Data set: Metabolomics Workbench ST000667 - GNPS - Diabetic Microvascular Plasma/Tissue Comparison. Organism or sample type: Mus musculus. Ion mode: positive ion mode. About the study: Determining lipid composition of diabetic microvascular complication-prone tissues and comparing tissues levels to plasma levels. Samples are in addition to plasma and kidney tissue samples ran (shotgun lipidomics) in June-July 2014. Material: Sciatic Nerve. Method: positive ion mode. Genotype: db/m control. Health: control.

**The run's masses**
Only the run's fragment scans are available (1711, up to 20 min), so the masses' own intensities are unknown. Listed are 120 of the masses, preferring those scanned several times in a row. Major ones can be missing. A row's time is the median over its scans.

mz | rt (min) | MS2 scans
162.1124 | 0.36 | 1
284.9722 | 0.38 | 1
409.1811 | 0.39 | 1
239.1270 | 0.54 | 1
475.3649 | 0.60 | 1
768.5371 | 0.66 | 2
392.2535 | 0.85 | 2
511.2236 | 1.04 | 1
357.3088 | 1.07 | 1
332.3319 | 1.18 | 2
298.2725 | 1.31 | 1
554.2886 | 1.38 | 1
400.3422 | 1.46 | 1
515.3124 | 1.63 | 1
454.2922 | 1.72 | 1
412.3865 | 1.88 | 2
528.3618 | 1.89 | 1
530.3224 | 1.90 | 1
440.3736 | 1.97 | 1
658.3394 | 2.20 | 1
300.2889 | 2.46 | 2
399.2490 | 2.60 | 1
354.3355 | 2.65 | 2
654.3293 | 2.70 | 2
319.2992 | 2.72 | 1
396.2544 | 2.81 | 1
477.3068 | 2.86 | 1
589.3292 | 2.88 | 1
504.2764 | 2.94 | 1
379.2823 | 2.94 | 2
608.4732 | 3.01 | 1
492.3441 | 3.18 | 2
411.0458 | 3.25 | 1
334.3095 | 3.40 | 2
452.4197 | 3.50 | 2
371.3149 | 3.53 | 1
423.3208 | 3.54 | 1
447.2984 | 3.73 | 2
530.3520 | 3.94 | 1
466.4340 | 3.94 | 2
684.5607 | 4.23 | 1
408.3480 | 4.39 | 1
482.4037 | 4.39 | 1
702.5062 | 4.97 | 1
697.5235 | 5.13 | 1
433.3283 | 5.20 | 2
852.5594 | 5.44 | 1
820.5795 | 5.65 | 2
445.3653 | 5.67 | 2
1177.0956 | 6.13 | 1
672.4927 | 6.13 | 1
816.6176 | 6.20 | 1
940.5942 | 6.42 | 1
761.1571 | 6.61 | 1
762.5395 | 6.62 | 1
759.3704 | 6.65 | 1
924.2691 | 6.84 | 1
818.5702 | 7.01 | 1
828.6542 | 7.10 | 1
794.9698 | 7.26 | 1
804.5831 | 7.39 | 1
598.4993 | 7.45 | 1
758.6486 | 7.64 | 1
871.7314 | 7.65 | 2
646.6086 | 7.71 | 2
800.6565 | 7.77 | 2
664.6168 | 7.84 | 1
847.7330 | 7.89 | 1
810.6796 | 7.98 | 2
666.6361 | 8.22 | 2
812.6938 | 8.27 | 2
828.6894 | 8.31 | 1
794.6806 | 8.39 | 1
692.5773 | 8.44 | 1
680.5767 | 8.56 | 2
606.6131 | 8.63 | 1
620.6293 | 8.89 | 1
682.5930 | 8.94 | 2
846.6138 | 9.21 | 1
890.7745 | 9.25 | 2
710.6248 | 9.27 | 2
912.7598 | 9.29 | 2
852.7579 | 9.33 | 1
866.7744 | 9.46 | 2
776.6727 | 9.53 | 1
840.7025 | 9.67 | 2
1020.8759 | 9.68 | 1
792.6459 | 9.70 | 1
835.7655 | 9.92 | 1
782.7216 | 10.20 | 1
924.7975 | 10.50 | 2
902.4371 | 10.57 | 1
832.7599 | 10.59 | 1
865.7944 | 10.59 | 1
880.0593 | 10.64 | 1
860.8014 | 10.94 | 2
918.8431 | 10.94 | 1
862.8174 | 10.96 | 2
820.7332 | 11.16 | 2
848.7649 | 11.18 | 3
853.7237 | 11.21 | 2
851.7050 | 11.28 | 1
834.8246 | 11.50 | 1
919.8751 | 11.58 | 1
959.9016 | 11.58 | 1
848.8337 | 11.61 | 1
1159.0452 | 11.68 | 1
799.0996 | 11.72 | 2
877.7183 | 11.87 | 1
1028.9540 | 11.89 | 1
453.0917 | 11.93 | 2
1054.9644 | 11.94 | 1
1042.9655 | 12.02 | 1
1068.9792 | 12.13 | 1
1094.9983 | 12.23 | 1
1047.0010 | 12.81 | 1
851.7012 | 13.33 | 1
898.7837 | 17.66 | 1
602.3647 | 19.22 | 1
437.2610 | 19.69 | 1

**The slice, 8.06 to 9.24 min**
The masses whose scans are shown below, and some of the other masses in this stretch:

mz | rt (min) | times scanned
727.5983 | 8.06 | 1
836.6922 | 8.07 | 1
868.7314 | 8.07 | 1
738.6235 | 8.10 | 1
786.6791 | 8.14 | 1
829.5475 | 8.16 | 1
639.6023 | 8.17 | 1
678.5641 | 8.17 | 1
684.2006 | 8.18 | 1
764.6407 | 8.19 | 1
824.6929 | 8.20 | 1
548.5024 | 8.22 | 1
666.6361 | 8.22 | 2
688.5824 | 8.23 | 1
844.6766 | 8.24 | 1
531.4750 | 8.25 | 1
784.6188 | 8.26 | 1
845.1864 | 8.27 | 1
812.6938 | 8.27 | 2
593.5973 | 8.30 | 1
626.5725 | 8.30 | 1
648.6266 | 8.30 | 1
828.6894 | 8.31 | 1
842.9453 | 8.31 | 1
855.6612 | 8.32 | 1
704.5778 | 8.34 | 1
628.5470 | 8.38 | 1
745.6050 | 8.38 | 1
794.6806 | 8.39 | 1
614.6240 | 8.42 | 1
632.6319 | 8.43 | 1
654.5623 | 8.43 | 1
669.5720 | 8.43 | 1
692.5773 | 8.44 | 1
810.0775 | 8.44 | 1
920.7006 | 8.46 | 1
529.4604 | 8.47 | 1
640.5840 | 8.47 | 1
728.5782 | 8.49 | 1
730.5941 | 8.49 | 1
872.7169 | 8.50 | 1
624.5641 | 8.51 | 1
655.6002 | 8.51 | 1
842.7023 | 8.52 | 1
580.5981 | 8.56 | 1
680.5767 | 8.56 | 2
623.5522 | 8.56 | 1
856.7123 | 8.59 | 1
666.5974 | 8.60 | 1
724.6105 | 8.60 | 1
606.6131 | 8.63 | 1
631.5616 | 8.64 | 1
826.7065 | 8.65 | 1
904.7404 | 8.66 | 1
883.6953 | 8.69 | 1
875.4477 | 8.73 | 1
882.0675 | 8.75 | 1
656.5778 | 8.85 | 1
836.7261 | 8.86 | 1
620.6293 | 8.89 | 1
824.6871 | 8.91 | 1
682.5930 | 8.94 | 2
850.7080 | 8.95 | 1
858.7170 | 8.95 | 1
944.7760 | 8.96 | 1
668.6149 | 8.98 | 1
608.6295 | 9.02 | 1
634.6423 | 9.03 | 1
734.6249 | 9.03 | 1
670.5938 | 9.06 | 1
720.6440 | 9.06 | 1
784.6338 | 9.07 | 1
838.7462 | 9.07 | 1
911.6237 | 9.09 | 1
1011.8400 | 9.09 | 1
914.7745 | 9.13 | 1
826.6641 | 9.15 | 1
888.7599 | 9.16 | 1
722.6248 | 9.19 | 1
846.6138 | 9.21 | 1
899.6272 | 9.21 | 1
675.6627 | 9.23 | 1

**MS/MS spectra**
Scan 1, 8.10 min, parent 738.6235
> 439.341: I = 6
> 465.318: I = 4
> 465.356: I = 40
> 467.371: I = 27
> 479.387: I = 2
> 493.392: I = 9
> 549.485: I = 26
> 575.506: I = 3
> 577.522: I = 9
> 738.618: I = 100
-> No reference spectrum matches. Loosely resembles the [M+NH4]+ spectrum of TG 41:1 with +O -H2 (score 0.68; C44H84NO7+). No formula scored well.

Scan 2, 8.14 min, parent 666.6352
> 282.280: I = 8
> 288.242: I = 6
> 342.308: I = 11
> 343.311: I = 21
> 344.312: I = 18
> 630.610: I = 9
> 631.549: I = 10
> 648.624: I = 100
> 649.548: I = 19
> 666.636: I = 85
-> Composition C42H84NO4+; not identified further.

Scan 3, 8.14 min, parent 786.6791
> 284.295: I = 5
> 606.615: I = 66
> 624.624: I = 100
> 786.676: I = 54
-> Level 3: C46H91NO8 | [M+H]+ | HexCer 40:0;O2 or isomer.
Fragment ions:
- 284.295 = C18H38NO+
- 606.615 = C44H78+•
- 624.624 = C44H80O+•
- 786.676 = precursor

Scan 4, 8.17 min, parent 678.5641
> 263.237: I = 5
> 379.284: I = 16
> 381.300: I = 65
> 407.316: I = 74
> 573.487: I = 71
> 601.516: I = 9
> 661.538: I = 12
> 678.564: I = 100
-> Likely formula C41H72O6 ([M+NH4]+, ion C41H76NO6+). Confidence 0.99. Likely class: Glycerolipids.
Fragment ions:
- 263.237 = C18H31O+
- 379.284 = C23H39O4+
- 381.300 = C23H41O4+
- 407.316 = C25H43O4+
- 573.487 = C37H65O4+
- 601.516 = C39H69O4+
- 661.538 = C41H73O6+
- 678.564 = precursor

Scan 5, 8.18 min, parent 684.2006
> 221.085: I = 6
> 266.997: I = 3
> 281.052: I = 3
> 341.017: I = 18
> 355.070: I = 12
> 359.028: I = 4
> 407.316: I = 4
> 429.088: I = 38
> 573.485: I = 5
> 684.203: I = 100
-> Likely siloxane background ion. Confidence 0.95.

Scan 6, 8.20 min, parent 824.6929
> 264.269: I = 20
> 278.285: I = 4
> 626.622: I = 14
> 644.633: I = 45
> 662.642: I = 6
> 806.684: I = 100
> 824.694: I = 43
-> Lipid HexCer 43:2;O2 (C49H93NO8, [M+H]+); chains and positions are not fixed. Confidence 0.99.
Fragment ions:
- 264.269 = C18H34N+
- 278.285 = C19H36N+
- 644.633 = C43H82NO2+
- 662.642 = C43H84NO3+
- 806.684 = C49H92NO7+
- 824.694 = precursor

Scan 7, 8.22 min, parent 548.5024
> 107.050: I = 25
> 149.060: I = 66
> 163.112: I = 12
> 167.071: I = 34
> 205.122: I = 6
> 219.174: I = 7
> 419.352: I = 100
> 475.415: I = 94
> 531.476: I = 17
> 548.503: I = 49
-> Composition C35H66NO3+; not identified further. Confidence 1.00.
Fragment ions:
- 107.050 = C7H7O+
- 149.060 = C9H9O2+
- 163.112 = C11H15O+
- 167.071 = C9H11O3+
- 205.122 = C13H17O2+
- 219.174 = C15H23O+
- 419.352 = C27H47O3+
- 475.415 = C31H55O3+
- 531.476 = C35H63O3+
- 548.503 = precursor

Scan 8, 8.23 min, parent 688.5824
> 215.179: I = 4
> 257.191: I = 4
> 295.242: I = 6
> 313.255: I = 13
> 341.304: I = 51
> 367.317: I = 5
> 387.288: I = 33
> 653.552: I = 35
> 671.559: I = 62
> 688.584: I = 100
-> Level 3: DG 18:0_22:5 | C43H74O5 | [M+NH4]+.
Fragment ions:
- 215.179 = C16H23+
- 257.191 = C18H25O+
- 295.242 = C22H31+
- 313.255 = C22H33O+
- 341.304 = C21H41O3+
- 387.288 = C25H39O3+
- 653.552 = C43H73O4+
- 671.559 = C43H75O5+
- 688.584 = precursor

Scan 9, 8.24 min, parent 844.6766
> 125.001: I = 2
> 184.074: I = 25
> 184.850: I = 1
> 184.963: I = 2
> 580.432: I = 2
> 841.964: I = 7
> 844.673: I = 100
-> Fragments are those of a phosphatidylcholine. Mass fits PC 40:1, C48H94NO8P, as [M+H]+. Only the total of carbons and double bonds is known.
Fragment ions:
- 125.001 = C2H6O4P+
- 184.074 = C5H15NO4P+
- 580.432 = C30H63NO7P+
- 844.673 = precursor

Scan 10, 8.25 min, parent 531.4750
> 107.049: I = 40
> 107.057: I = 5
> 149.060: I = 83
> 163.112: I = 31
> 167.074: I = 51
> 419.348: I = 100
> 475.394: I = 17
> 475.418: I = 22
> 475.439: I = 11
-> Composition C35H63O3+; not identified further. Another ion of the same compound would help confirm this.

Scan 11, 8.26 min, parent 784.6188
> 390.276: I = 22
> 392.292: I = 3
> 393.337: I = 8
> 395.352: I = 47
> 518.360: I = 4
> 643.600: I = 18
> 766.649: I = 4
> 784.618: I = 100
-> Likely formula C45H86NO7P ([M+H]+, ion C45H87NO7P+). Confidence 0.99.
Fragment ions:
- 390.276 = C20H41NO4P+
- 392.292 = C20H43NO4P+
- 393.337 = C25H45O3+
- 395.352 = C25H47O3+
- 518.360 = C27H53NO6P+
- 784.618 = precursor

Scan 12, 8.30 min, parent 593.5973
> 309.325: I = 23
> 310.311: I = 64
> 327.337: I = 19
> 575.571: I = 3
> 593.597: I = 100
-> [M+H]+ of C38H76N2O2; probably CCCCCCCCCCCCCCCCCC(=O)NCCNC(=O)CCCCCCCCCCCCCCCCC or a near isomer. Confidence 0.75.
Fragment ions:
- 309.325 = C20H41N2+
- 310.311 = C20H40NO+
- 327.337 = C20H43N2O+
- 593.597 = precursor

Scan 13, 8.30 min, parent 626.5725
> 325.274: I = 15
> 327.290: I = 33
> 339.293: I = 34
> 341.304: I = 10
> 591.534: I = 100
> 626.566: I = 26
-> Composition C38H76NO5+; not identified further. Confidence 1.00.
Fragment ions:
- 325.274 = C20H37O3+
- 327.290 = C20H39O3+
- 341.304 = C21H41O3+
- 591.534 = C38H71O4+
- 626.566 = precursor

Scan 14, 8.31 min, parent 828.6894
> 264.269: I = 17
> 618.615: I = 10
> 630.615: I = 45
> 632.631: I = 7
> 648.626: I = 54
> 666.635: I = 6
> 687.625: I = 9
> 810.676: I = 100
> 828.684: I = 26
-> Composition C48H94NO9+; not identified further. Confidence 1.00.
Fragment ions:
- 264.269 = C18H34N+
- 630.615 = C42H80NO2+
- 632.631 = C42H82NO2+
- 648.626 = C42H82NO3+

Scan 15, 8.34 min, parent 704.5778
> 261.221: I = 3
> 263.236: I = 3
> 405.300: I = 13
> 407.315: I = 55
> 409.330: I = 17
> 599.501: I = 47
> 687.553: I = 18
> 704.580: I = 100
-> Lipid: TG 40:4 (C43H74O6, [M+NH4]+).
Fragment ions:
- 261.221 = C18H29O+
- 263.236 = C18H31O+
- 405.300 = C25H41O4+
- 407.315 = C25H43O4+
- 409.330 = C25H45O4+
- 599.501 = C39H67O4+
- 687.553 = C43H75O6+
- 704.580 = precursor

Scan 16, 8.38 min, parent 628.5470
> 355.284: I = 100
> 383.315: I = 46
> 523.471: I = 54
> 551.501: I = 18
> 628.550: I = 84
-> Likely formula C37H70O6 ([M+NH4]+, ion C37H74NO6+). Confidence 1.00.
Fragment ions:
- 355.284 = C21H39O4+
- 383.315 = C23H43O4+
- 523.471 = C33H63O4+
- 551.501 = C35H67O4+
- 628.550 = precursor

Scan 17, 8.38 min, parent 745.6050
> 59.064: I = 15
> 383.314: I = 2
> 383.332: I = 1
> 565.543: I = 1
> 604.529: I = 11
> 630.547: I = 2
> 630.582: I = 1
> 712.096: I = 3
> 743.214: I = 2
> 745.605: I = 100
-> Tentative composition C45H81N2O6+. Another ion of the same compound would help confirm this.

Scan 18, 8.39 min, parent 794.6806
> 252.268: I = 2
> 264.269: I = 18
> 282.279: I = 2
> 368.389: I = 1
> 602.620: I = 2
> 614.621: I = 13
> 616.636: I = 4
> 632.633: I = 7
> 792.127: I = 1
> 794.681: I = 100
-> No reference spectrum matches. No formula scored well. Neutral losses: C6H10O5 to 632.633, C6H12O6 to 614.621.

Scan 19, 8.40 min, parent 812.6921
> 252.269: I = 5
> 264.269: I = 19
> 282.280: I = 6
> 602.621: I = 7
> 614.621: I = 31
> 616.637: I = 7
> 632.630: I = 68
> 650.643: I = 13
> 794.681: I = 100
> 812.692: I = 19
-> Composition C48H94NO8+; not identified further. Confidence 1.00.
Fragment ions:
- 252.269 = C17H34N+
- 264.269 = C18H34N+
- 282.280 = C18H36NO+
- 602.621 = C41H80NO+
- 614.621 = C42H80NO+
- 616.637 = C42H82NO+
- 632.630 = C46H80+•
- 650.643 = C42H84NO3+
- 812.692 = precursor

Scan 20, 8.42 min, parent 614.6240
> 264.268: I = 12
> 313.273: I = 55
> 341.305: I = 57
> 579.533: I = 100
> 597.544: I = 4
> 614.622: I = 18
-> Tentative composition C42H80NO+. Another ion of the same compound would help confirm this. Much of the strong signal is not assigned to this ion.

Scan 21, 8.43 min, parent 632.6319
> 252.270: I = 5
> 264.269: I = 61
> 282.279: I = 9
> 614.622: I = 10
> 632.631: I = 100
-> Composition C42H82NO2+; not identified further. Confidence 1.00.
Fragment ions:
- 252.270 = C17H34N+
- 264.269 = C18H34N+
- 282.279 = C18H36NO+
- 614.622 = C42H80NO+
- 632.631 = precursor

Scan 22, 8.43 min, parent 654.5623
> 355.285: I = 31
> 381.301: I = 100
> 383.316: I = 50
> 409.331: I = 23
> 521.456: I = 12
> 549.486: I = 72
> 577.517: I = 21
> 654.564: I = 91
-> Level 3: TG 36:1 | C39H72O6 | [M+NH4]+. Sum composition; the individual chains are not resolved.
Fragment ions:
- 355.285 = C21H39O4+
- 381.301 = C23H41O4+
- 383.316 = C23H43O4+
- 409.331 = C25H45O4+
- 521.456 = C33H61O4+
- 549.486 = C35H65O4+
- 577.517 = C37H69O4+
- 654.564 = precursor

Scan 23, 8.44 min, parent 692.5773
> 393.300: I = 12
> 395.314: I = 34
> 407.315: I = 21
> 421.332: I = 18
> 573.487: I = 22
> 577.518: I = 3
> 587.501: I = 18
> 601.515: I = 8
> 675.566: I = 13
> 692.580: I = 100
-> Lipid: TG 39:3 (C42H74O6, [M+NH4]+).
Fragment ions:
- 393.300 = C24H41O4+
- 395.314 = C24H43O4+
- 407.315 = C25H43O4+
- 421.332 = C26H45O4+
- 573.487 = C37H65O4+
- 577.518 = C37H69O4+
- 587.501 = C38H67O4+
- 692.580 = precursor

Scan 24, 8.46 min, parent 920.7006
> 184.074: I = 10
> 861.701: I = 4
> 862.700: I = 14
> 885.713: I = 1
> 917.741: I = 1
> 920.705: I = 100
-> Fragments are those of a phosphatidylcholine. Mass fits PC 46:5, C54H98NO8P, as [M+H]+.
Fragment ions:
- 184.074 = C5H15NO4P+
- 862.700 = C52H97NO6P+
- 920.705 = precursor

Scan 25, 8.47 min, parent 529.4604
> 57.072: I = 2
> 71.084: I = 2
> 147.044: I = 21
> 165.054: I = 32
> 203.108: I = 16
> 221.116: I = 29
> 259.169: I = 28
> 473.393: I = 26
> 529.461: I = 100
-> Tentatively CCCCCCCCCCCCCCCCCCOC(=O)C=Cc1cc(C(C)(C)C)c(O)c(C(C)(C)C)c1 or a related isomer (C35H60O3, [M+H]+). Confidence 0.67.
Fragment ions:
- 147.044 = C9H7O2+
- 165.054 = C9H9O3+
- 203.108 = C13H15O2+
- 259.169 = C17H23O2+
- 529.461 = precursor

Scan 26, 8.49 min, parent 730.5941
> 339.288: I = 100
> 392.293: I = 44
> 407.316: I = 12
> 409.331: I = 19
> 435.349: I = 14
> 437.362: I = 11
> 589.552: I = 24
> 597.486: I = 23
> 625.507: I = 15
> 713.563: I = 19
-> [M+NH4]+ of TG 42:5, C45H76O6 (rule-based lipid annotation).
Fragment ions:
- 339.288 = C21H39O3+
- 407.316 = C25H43O4+
- 409.331 = C25H45O4+
- 435.349 = C27H47O4+
- 437.362 = C27H49O4+
- 597.486 = C39H65O4+
- 625.507 = C40H67NO4+•

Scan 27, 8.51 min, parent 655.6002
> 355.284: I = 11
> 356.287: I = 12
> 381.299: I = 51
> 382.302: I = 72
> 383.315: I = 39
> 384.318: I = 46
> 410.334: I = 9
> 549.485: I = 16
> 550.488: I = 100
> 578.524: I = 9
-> Tentative composition C39H79N2O5+. A better scan would help confirm this. Much of the strong signal is not assigned to this ion.

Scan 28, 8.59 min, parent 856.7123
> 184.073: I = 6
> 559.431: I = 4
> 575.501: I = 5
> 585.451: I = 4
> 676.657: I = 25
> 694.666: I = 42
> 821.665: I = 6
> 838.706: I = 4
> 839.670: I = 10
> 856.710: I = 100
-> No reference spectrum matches. No formula scored well. Neutral losses: H2O to 838.706, C6H10O5 to 694.666, C6H12O6 to 676.657.

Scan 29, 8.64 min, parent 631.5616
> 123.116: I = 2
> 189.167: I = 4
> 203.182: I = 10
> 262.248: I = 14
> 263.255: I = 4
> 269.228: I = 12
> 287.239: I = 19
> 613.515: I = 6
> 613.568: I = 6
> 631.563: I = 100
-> Tentative composition C41H75O4+. A better scan would help confirm this.

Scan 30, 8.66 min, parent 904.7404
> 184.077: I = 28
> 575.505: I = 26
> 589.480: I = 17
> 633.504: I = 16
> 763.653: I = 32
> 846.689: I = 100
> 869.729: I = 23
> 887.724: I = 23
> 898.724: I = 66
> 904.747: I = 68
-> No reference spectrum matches. No formula scored well. Neutral losses: NH3 to 887.724.

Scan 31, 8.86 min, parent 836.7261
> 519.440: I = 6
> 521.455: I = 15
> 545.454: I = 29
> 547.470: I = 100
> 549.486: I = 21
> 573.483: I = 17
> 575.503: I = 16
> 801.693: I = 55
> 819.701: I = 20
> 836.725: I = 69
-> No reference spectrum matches. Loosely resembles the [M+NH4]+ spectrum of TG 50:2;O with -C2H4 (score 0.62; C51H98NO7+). No formula scored well. Neutral losses: NH3 to 819.701, H2O + NH3 to 801.693.

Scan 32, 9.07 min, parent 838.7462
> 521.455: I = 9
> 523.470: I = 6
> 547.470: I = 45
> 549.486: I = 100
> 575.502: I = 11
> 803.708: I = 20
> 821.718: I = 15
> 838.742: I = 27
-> Likely formula C51H96O7 ([M+NH4]+, ion C51H100NO7+). Confidence 0.94.
Fragment ions:
- 521.455 = C33H61O4+
- 523.470 = C33H63O4+
- 549.486 = C35H65O4+
- 803.708 = C51H95O6+
- 838.742 = precursor

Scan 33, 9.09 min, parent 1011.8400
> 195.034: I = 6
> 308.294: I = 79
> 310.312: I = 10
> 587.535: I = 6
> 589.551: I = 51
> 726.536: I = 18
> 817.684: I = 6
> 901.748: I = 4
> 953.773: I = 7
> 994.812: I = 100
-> Likely formula C59H112NO8P ([M+NH4]+, ion C59H116N2O8P+). Confidence 0.75.
Fragment ions:
- 308.294 = C20H38NO+
- 310.312 = C20H40NO+
- 726.536 = C40H75N2O7P+•
- 817.684 = C46H94N2O7P+
- 901.748 = C56H102O6P+
- 953.773 = C55H106N2O8P+
Chance of each structure for C59H112NO8P [M+NH4]+:
- 0.27 CCCCCC=CCC=CCCCCCCCC(=O)OC(COCCCCCCCCCCCCCCCCCC)COP(=O)(O)OCCNC(=O)CCCCCCCC=CCCCCCCCC
- 0.73 something else

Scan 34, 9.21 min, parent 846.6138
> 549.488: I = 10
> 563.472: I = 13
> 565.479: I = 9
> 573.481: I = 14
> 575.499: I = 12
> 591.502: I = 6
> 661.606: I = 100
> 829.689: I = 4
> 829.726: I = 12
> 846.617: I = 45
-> Likely formula C46H88NO10P ([M+H]+, ion C46H89NO10P+). Confidence 0.86.
Fragment ions:
- 549.488 = C35H65O4+
- 563.472 = C35H63O5+
- 565.479 = C35H66O3P+
- 573.481 = C36H63NO4+•
- 591.502 = C37H67O5+
- 846.617 = precursor

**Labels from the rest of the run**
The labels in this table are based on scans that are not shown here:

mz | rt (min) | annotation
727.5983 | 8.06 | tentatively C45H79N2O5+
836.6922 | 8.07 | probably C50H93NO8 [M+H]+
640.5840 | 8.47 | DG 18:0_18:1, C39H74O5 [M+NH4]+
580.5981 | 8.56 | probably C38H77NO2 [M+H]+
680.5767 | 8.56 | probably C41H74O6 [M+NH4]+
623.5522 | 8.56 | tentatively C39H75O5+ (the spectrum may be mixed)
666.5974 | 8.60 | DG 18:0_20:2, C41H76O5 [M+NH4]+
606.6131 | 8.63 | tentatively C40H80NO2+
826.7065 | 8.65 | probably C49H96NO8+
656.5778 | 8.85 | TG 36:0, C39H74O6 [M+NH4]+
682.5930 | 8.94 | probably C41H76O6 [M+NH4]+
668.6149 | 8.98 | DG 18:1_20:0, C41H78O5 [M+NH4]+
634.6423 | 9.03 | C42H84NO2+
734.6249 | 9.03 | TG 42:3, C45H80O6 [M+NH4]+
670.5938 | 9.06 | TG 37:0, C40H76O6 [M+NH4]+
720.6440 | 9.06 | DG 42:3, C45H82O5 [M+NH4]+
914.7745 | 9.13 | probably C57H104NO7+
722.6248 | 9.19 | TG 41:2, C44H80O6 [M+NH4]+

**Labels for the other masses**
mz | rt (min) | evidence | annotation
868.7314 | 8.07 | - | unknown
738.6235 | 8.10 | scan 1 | unknown
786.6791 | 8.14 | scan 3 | tentatively HexCer 40:0;O2 or an isomer, C46H91NO8 [M+H]+
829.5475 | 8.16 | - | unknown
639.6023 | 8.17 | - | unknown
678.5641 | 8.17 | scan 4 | probably C41H72O6 [M+NH4]+
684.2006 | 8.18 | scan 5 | probably a siloxane background ion
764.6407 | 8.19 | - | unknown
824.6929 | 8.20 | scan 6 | HexCer 43:2;O2, C49H93NO8 [M+H]+
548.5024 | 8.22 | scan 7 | C35H66NO3+
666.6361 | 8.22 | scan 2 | probably C42H84NO4+
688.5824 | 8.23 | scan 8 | DG 18:0_22:5, C43H74O5 [M+NH4]+
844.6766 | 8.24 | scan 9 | PC 40:1, C48H94NO8P [M+H]+
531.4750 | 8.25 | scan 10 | probably C35H63O3+
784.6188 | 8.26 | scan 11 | probably C45H86NO7P [M+H]+
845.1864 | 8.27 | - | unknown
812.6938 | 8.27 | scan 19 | C48H94NO8+
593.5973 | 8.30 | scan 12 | likely CCCCCCCCCCCCCCCCCC(=O)NCCNC(=O)CCCCCCCCCCCCCCCCC or an isomer, C38H76N2O2 [M+H]+, usually a lab contaminant
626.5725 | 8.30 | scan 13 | C38H76NO5+
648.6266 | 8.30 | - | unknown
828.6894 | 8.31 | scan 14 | C48H94NO9+
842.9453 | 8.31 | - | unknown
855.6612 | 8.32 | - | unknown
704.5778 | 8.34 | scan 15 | TG 40:4, C43H74O6 [M+NH4]+
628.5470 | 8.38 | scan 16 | probably C37H70O6 [M+NH4]+
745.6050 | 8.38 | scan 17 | tentatively C45H81N2O6+
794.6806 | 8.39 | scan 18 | unknown
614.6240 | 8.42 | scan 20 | tentatively C42H80NO+ (the spectrum may be mixed)
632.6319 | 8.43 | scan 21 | C42H82NO2+
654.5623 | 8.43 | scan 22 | TG 36:1, C39H72O6 [M+NH4]+
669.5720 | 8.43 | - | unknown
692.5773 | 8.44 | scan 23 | TG 39:3, C42H74O6 [M+NH4]+
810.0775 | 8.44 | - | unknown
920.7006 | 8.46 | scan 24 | PC 46:5, C54H98NO8P [M+H]+
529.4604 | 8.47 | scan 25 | tentatively CCCCCCCCCCCCCCCCCCOC(=O)C=Cc1cc(C(C)(C)C)c(O)c(C(C)(C)C)c1 or an isomer, C35H60O3 [M+H]+, usually a lab contaminant
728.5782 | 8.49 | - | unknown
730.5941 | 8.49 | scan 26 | TG 42:5, C45H76O6 [M+NH4]+
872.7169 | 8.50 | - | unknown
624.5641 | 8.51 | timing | probably [M+2Na-H]+ of the molecule that gives 580.5981 (C38H77NO2)
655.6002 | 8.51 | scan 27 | tentatively C39H79N2O5+ (the spectrum may be mixed)
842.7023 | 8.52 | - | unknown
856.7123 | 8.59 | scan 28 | unknown
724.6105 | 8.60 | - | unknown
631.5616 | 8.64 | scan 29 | tentatively C41H75O4+
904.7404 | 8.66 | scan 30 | unknown
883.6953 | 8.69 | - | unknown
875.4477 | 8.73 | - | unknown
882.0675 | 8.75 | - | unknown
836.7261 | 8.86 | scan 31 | unknown
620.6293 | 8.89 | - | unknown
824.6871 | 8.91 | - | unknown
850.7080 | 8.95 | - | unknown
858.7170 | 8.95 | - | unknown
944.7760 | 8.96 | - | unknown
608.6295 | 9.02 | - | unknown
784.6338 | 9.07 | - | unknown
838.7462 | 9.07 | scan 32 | probably C51H96O7 [M+NH4]+
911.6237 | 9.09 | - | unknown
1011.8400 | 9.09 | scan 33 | probably C59H112NO8P [M+NH4]+
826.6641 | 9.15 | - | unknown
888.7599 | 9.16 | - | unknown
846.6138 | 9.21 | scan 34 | probably C46H88NO10P [M+H]+
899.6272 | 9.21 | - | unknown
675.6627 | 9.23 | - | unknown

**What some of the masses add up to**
- At 8.56 min, 2 masses probably come from one molecule, C38H77NO2: 580.5981 [M+H]+ and 624.5641 [M+2Na-H]+.